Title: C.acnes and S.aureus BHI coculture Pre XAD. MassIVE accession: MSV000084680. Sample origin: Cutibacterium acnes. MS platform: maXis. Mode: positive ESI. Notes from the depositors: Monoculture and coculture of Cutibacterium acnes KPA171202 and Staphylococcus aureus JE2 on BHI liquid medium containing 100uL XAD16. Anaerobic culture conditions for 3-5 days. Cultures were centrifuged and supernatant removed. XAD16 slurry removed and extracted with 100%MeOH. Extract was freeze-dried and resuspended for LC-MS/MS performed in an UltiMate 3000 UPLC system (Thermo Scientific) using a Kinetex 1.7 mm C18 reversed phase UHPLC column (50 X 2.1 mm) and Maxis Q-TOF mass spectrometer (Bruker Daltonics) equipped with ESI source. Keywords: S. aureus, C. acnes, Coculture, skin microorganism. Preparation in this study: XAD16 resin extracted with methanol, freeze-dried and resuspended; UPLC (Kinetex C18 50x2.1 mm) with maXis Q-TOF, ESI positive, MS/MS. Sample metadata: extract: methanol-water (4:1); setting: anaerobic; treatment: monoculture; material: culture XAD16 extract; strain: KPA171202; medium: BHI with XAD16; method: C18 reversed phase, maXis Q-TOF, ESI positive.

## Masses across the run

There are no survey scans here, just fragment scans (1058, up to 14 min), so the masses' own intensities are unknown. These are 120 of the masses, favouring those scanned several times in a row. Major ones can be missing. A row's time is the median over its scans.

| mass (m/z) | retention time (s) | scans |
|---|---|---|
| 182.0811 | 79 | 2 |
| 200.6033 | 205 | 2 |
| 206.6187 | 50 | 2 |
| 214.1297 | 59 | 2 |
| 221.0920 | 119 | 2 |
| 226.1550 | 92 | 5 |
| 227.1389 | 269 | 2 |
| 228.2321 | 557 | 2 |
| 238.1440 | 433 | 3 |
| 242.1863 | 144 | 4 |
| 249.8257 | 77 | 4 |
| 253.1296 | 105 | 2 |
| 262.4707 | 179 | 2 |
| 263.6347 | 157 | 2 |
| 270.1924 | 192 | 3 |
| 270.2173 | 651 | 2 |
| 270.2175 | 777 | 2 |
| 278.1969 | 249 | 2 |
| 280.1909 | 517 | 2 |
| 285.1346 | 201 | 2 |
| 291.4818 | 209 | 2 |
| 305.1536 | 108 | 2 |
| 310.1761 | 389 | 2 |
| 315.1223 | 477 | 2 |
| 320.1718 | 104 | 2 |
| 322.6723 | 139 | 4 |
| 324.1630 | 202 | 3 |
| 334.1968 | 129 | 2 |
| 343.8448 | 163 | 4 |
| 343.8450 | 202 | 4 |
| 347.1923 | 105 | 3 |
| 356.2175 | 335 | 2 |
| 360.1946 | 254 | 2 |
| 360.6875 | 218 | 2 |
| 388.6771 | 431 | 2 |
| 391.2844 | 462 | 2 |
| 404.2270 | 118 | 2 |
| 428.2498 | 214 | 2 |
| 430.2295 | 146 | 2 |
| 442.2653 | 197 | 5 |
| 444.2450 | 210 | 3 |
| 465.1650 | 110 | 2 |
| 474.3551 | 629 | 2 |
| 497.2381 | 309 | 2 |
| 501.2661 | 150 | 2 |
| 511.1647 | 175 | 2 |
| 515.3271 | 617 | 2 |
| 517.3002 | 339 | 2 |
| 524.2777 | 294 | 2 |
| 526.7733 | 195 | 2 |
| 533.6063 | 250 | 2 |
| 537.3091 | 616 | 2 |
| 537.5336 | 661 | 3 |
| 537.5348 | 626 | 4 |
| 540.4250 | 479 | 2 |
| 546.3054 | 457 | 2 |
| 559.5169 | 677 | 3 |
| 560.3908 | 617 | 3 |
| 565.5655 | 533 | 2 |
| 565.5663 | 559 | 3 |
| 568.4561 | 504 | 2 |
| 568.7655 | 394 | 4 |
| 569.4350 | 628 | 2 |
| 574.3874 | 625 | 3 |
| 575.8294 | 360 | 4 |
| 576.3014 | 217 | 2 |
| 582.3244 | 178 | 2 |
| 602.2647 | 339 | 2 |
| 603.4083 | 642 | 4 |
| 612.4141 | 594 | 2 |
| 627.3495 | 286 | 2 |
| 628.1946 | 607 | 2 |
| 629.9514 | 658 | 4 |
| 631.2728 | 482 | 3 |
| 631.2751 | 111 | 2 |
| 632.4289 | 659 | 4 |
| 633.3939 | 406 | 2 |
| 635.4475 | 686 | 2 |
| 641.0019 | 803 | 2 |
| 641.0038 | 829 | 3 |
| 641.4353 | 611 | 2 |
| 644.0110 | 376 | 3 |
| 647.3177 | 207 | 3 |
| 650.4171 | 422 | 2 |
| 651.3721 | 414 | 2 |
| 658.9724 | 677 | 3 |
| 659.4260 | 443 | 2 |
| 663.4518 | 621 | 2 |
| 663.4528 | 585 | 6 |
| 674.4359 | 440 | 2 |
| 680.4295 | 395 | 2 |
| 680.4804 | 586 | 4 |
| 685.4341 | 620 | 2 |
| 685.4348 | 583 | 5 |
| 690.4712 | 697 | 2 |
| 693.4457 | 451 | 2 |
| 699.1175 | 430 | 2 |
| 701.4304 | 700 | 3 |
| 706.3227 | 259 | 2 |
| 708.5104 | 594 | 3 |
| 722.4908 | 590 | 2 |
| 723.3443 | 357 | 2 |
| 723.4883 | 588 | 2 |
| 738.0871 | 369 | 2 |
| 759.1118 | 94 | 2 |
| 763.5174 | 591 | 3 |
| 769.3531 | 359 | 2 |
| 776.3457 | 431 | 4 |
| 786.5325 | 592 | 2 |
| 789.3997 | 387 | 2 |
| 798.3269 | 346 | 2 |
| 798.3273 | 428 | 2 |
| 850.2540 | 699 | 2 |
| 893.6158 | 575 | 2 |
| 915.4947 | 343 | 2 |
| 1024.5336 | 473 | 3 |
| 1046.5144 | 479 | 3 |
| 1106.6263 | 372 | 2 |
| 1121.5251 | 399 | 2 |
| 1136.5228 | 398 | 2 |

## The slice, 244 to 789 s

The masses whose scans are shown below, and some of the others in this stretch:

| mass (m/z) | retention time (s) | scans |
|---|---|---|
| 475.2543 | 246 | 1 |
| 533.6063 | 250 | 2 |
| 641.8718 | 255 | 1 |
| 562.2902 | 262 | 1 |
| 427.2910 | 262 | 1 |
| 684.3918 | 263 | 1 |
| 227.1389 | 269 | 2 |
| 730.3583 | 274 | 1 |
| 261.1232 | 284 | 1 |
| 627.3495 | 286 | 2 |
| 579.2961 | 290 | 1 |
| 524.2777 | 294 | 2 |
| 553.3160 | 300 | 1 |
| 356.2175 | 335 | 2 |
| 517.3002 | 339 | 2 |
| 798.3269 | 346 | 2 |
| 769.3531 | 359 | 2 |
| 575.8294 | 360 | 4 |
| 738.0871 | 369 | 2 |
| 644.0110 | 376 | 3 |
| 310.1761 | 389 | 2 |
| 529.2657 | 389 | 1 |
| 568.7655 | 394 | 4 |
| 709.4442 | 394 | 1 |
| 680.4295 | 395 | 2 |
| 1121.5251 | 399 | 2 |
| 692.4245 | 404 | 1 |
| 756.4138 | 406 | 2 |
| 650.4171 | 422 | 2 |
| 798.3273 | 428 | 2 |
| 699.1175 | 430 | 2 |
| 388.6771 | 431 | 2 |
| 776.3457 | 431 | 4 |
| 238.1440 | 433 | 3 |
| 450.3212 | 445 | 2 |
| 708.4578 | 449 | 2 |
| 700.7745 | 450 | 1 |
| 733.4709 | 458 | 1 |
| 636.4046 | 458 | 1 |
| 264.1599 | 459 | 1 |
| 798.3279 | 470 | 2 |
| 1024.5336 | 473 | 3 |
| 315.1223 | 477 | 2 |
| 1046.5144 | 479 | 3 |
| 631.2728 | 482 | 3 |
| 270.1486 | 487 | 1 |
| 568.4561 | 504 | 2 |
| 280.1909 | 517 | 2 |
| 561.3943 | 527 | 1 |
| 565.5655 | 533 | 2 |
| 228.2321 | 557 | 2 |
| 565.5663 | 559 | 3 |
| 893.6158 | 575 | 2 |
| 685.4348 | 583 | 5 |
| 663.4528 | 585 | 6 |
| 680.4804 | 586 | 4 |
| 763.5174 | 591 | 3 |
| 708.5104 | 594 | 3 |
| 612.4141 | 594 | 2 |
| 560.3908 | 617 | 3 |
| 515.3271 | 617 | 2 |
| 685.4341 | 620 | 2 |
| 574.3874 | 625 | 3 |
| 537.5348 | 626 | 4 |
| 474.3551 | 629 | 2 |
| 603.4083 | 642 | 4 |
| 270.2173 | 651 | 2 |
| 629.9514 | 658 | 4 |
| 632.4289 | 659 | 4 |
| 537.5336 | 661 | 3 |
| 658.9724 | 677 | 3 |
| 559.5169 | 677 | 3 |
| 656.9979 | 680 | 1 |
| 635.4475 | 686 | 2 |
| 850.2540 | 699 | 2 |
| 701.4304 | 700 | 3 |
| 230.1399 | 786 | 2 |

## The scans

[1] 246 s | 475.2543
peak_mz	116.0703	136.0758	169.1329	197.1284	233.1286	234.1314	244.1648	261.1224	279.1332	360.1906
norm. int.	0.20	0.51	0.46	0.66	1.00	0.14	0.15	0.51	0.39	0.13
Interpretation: C24H35N4O6+; most likely C24H34N4O6 as [M+H]+. No structure assigned. Likely class: Polypeptides.
Chance of each structure for C24H34N4O6 [M+H]+: CC(C)C(N)C(=O)N1CCCC1C(=O)NC(Cc1ccc(O)cc1)C(=O)N1CCCC1C(=O)O (in silico) 19% | other 81%
Peaks: 116.0703: C5H10NO2+ | 136.0758: C8H10NO+ | 169.1329: C9H17N2O+ | 197.1284: C10H17N2O2+ | 233.1286: C13H17N2O2+ | 244.1648: C11H22N3O3+ | 261.1224: C14H17N2O3+ | 279.1332: C14H19N2O4+ | 360.1906: C19H26N3O4+

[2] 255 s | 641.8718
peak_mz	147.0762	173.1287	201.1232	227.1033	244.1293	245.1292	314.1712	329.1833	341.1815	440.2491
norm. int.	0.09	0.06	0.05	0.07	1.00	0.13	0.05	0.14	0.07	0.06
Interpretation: Fragments with one fitting formula: 173.1287 C8H17N2O2+, 147.0762 C5H11N2O3+. No confident formula. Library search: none.

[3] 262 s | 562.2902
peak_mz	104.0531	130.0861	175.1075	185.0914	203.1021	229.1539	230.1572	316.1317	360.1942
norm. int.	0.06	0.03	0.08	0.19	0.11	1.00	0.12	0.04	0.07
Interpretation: C24H44N5O8S+; most likely C24H43N5O8S as [M+H]+. No structure assigned.
Peaks: 104.0531: C4H10NS+ | 175.1075: C7H15N2O3+ | 185.0914: C8H13N2O3+ | 203.1021: C8H15N2O4+ | 229.1539: C11H21N2O3+ | 316.1317: C13H22N3O4S+ | 360.1942: C16H30N3O4S+

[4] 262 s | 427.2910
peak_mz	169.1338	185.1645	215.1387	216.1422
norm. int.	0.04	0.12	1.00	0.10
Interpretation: C21H39N4O5+; most likely C21H38N4O5 as [M+H]+. No structure assigned. Likely class: Polypeptides.
Peaks: 185.1645: C10H21N2O+ | 215.1387: C10H19N2O3+

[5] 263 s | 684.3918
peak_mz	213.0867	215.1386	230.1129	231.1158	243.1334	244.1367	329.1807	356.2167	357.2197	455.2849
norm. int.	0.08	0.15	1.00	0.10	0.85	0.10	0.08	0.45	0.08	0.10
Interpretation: C31H54N7O10+; most likely C31H53N7O10 as [M+H]+. No structure assigned. Likely class: Carboxylic acids and derivatives.
Peaks: 213.0867: C9H13N2O4+ | 215.1386: C10H19N2O3+ | 230.1129: C9H16N3O4+ | 243.1334: C11H19N2O4+

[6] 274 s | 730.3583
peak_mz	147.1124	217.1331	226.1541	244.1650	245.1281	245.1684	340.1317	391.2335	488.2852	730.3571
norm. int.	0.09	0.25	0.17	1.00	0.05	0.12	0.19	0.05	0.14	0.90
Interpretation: C35H52N7O8S+; most likely C35H51N7O8S as [M+H]+. No structure assigned.
Chance of each structure for C35H51N7O8S [M+H]+: CSCCC(NC(=O)C1CCC(=O)N1)C(=O)N1CCCC1C(=O)NC(Cc1ccccc1)C(=O)N1CCCC1C(=O)NC(CCCCN)C(=O)O (in silico) 23% | other 77%
Peaks: 147.1124: C6H15N2O2+ | 217.1331: C13H17N2O+ | 244.1650: C11H22N3O3+ | 245.1281: C14H17N2O2+ | 730.3571: C35H52N7O8S+ precursor

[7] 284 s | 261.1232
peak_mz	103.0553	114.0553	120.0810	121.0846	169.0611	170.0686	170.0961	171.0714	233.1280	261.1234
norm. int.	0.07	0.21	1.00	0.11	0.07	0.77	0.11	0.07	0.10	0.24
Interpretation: C14H16N2O3, [M+H]+: cyclo(Phe-4-Hyp) or an isomer (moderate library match). O=C1NC(Cc2ccccc2)C(=O)N2CC(O)CC12.
Peaks: 103.0553: C8H7+ | 114.0553: C5H8NO2+ | 120.0810: C8H10N+ | 170.0686: C7H10N2O3+• | 233.1280: C13H17N2O2+ | 261.1234: C14H17N2O3+ precursor

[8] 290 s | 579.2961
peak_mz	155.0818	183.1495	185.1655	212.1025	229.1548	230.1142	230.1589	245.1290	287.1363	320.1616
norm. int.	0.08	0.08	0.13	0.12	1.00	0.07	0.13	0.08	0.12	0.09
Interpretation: Fragments with one fitting formula: 155.0818 C7H11N2O2+. No confident formula. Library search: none.

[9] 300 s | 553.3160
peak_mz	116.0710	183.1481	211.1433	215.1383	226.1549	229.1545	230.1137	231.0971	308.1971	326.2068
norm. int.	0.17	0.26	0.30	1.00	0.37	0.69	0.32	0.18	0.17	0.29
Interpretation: Fragments with one fitting formula: 116.0710 C5H10NO2+. No confident formula. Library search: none.

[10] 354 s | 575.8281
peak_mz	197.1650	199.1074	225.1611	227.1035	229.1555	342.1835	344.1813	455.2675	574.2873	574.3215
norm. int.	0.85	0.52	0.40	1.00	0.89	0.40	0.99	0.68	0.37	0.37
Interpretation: No confident formula. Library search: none.

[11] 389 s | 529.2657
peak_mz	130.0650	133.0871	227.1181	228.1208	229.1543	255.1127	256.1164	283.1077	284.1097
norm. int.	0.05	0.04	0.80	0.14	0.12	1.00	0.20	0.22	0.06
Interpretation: Composition C27H37N4O7+; not identified further. This ion alone may not settle the call.
Peaks: 130.0650: C9H8N+ | 227.1181: C14H15N2O+ | 229.1543: C11H21N2O3+ | 255.1127: C15H15N2O2+ | 283.1077: C16H15N2O3+

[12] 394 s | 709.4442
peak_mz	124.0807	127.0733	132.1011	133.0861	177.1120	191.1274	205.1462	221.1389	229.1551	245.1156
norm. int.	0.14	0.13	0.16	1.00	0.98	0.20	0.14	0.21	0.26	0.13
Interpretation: Fragments with one fitting formula: 133.0861 C6H13O3+. No confident formula. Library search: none.

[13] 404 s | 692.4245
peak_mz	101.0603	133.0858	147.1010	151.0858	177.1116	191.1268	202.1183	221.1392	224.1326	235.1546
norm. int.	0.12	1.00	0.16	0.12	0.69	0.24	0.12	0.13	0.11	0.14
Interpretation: Fragments with one fitting formula: 101.0603 C5H9O2+. No confident formula. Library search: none.

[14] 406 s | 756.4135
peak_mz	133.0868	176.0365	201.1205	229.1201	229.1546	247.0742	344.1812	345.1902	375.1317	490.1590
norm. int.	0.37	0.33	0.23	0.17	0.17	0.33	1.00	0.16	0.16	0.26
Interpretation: Formula C41H51F2N9O3 ([M+H]+), rings plus double bonds: 20. No structure assigned.
Peaks: 176.0365: C7H3FN5+ | 490.1590: C25H20F2N6O3+•

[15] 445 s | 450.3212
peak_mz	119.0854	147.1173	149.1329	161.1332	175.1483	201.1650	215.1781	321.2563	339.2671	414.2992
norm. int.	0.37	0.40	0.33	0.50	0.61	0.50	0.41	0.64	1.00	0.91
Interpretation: glycodeoxycholic acid, CC(CCC(=O)NCC(=O)O)C1CCC2C3CCC4CC(O)CCC4(C)C3CC(O)C12C or a close isomer (C26H43NO5, [M+H]+).
Chance of each structure for C26H43NO5 [M+H]+: glycodeoxycholic acid, CC(CCC(=O)NCC(=O)O)C1CCC2C3CCC4CC(O)CCC4(C)C3CC(O)C12C 46% | Glycoursodeoxycholic acid, CC(CCC(=O)NCC(=O)O)C1CCC2C3C(O)CC4CC(O)CCC4(C)C3CCC12C 11% | Glycohyodeoxycholic acid, CC(CCC(=O)NCC(=O)O)C1CCC2C3CC(O)C4CC(O)CCC4(C)C3CCC12C 5% | other 38%
Peaks: 119.0854: C9H11+ | 147.1173: C11H15+ | 149.1329: C11H17+ | 161.1332: C12H17+ | 175.1483: C13H19+ | 201.1650: C15H21+ | 321.2563: C24H33+ | 339.2671: C24H35O+ | 414.2992: C26H40NO3+

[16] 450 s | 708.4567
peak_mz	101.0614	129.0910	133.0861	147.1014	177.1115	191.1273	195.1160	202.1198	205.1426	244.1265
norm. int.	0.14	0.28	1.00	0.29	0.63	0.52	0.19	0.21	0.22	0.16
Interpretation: Fragments with one fitting formula: 133.0861 C6H13O3+. No confident formula. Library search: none.

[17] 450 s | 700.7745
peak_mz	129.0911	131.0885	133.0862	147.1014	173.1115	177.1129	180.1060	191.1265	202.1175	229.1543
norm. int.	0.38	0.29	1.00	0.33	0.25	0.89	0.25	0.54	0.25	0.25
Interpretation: Fragments with one fitting formula: 133.0862 C6H13O3+, 129.0911 C7H13O2+. No confident formula. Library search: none.

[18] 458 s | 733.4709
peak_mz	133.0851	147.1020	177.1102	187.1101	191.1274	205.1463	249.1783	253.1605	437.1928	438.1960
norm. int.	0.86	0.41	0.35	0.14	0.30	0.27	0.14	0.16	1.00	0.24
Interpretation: Fragments with one fitting formula: 147.1020 C7H15O3+. No confident formula. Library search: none.

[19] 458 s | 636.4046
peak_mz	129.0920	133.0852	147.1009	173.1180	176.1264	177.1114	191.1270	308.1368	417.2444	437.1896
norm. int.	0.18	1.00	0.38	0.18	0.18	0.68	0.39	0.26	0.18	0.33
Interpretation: Fragments with one fitting formula: 173.1180 C9H17O3+. No confident formula. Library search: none.

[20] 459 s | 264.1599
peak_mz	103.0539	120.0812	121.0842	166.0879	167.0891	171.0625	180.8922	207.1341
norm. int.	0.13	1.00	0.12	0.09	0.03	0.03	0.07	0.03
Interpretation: Level 2: Phe-C6:0 | C15H21NO3 | [M+H]+ | CCCCCC(=O)NC(Cc1ccccc1)C(=O)O.
Peaks: 103.0539: C8H7+ | 120.0812: C8H10N+ phenylalanine immonium

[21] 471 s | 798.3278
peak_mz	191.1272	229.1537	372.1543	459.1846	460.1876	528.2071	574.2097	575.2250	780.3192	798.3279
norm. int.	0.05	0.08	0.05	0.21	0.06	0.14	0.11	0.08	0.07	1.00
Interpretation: C35H49N7NaO13+; most likely C35H49N7O13 as [M+Na]+. No structure assigned. Likely class: Polypeptides. This ion alone may not settle the call.
Peaks: 780.3192: C35H47N7NaO12+ | 798.3279: C35H49N7NaO13+ precursor

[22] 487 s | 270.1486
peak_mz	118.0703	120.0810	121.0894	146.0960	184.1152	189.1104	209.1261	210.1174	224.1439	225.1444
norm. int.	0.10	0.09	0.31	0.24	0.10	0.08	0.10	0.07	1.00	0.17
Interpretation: C17H20NO2+; most likely C17H19NO2 as [M+H]+. No structure assigned.
Peaks: 120.0810: C8H10N+ | 121.0894: C8H11N+• | 146.0960: C10H12N+ | 224.1439: C16H18N+

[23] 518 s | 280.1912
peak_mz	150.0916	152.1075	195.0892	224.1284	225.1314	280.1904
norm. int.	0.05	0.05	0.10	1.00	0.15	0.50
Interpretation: C16H26NO3+; most likely C16H25NO3 as [M+H]+. No structure assigned.
Peaks: 150.0916: C9H12NO+ | 152.1075: C9H14NO+ | 195.0892: C10H13NO3+• | 224.1284: C12H18NO3+ | 280.1904: C16H26NO3+ precursor

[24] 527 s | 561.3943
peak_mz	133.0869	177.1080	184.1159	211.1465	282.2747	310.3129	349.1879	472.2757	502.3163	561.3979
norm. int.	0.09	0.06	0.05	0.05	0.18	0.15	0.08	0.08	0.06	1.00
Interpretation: Fragments with one fitting formula: 133.0869 C6H13O3+. No confident formula. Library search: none.

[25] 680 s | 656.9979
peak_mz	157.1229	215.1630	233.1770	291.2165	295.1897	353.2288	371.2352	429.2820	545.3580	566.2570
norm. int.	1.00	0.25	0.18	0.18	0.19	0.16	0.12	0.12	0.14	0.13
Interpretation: Fragments with one fitting formula: 157.1229 C9H17O2+. No confident formula. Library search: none.

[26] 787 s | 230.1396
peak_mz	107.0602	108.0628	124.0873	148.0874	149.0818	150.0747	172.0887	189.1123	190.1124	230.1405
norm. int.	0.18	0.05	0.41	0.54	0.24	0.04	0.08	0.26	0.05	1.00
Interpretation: Composition C12H16N5+; not identified further. This ion alone may not settle the call.
Peaks: 107.0602: C6H7N2+ | 124.0873: C6H10N3+ | 148.0874: C8H10N3+ | 149.0818: C7H9N4+ | 230.1405: C12H16N5+ precursor

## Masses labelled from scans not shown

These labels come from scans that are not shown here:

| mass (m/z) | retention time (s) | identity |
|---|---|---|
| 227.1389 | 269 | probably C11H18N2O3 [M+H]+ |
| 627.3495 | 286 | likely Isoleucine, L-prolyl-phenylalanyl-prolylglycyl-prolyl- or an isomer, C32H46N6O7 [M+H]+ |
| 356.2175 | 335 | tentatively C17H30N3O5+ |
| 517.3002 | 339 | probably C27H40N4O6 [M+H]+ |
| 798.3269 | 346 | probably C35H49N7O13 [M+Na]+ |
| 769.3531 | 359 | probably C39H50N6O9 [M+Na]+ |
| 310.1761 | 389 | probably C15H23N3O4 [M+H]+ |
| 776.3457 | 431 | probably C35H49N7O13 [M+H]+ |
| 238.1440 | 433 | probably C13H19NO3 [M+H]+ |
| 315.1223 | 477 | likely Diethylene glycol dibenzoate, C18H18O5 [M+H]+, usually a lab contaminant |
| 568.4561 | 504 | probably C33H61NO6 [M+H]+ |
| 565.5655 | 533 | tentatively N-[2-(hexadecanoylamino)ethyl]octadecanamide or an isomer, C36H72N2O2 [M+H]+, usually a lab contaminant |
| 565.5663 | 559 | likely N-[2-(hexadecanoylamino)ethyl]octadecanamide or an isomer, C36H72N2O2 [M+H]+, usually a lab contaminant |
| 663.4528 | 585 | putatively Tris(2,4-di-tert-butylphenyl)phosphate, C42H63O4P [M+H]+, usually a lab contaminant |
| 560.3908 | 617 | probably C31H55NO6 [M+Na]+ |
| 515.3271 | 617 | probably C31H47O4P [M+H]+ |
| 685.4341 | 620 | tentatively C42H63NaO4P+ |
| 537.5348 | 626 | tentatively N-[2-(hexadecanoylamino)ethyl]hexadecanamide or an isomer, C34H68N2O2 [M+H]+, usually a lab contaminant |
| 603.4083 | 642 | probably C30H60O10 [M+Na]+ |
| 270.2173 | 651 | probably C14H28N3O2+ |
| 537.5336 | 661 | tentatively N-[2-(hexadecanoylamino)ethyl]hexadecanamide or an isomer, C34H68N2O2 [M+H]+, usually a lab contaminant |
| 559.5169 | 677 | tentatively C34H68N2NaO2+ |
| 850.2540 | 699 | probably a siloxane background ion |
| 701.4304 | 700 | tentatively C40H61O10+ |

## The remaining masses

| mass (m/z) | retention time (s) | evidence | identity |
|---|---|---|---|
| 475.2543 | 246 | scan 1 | probably C24H34N4O6 [M+H]+ |
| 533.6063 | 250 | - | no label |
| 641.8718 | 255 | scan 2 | no label |
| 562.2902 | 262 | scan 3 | probably C24H43N5O8S [M+H]+ |
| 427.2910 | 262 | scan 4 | probably C21H38N4O5 [M+H]+ |
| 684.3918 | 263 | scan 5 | probably C31H53N7O10 [M+H]+ |
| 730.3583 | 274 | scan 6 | probably C35H51N7O8S [M+H]+ |
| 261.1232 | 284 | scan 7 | tentatively cyclo(Phe-4-Hyp) or an isomer, C14H16N2O3 [M+H]+ |
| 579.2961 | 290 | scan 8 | no label |
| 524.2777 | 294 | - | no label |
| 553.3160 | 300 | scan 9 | no label |
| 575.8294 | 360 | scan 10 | no label |
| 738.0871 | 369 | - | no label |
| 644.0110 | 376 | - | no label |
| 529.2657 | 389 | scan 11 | probably C27H37N4O7+ |
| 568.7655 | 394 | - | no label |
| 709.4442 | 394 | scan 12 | no label |
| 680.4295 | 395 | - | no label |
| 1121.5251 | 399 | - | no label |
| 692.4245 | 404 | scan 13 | no label |
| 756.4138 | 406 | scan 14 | probably C41H51F2N9O3 [M+H]+ |
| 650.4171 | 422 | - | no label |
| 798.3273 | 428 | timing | probably [M+Na]+ of the molecule that gives 776.3457 (C35H49N7O13) |
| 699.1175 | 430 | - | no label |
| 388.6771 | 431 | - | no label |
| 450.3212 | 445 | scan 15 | glycodeoxycholic acid or an isomer, C26H43NO5 [M+H]+ |
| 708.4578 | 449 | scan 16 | no label |
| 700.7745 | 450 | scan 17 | no label |
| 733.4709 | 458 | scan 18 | no label |
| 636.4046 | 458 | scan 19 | no label |
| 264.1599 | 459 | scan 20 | putatively Phe-C6:0, C15H21NO3 [M+H]+ |
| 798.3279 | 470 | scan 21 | probably C35H49N7O13 [M+Na]+ |
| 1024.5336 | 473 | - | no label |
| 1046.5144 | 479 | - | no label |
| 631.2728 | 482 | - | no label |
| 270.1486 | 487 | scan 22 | probably C17H19NO2 [M+H]+ |
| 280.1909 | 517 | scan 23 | probably C16H25NO3 [M+H]+ |
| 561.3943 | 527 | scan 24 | no label |
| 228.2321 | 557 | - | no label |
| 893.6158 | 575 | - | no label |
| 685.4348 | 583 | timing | probably [M+Na]+ of the molecule that gives 663.4528 (putatively Tris(2,4-di-tert-butylphenyl)phosphate), usually a lab contaminant |
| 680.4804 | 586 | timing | probably [M+NH4]+ of the molecule that gives 663.4528 (putatively Tris(2,4-di-tert-butylphenyl)phosphate), usually a lab contaminant |
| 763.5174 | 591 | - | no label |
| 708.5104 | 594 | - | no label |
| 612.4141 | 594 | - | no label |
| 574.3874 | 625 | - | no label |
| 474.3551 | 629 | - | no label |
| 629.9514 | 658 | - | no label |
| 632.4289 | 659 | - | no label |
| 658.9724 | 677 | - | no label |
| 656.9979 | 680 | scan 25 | no label |
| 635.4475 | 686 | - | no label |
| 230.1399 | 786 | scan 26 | probably C12H16N5+ |

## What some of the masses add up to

- At 431 s, 2 masses probably come from one molecule, C35H49N7O13: 776.3457 [M+H]+ and 798.3273 [M+Na]+.
- At 585 s, 3 masses probably come from one molecule, putatively Tris(2,4-di-tert-butylphenyl)phosphate (C42H63O4P), usually a lab contaminant: 663.4528 [M+H]+, 685.4348 [M+Na]+ and 680.4804 [M+NH4]+.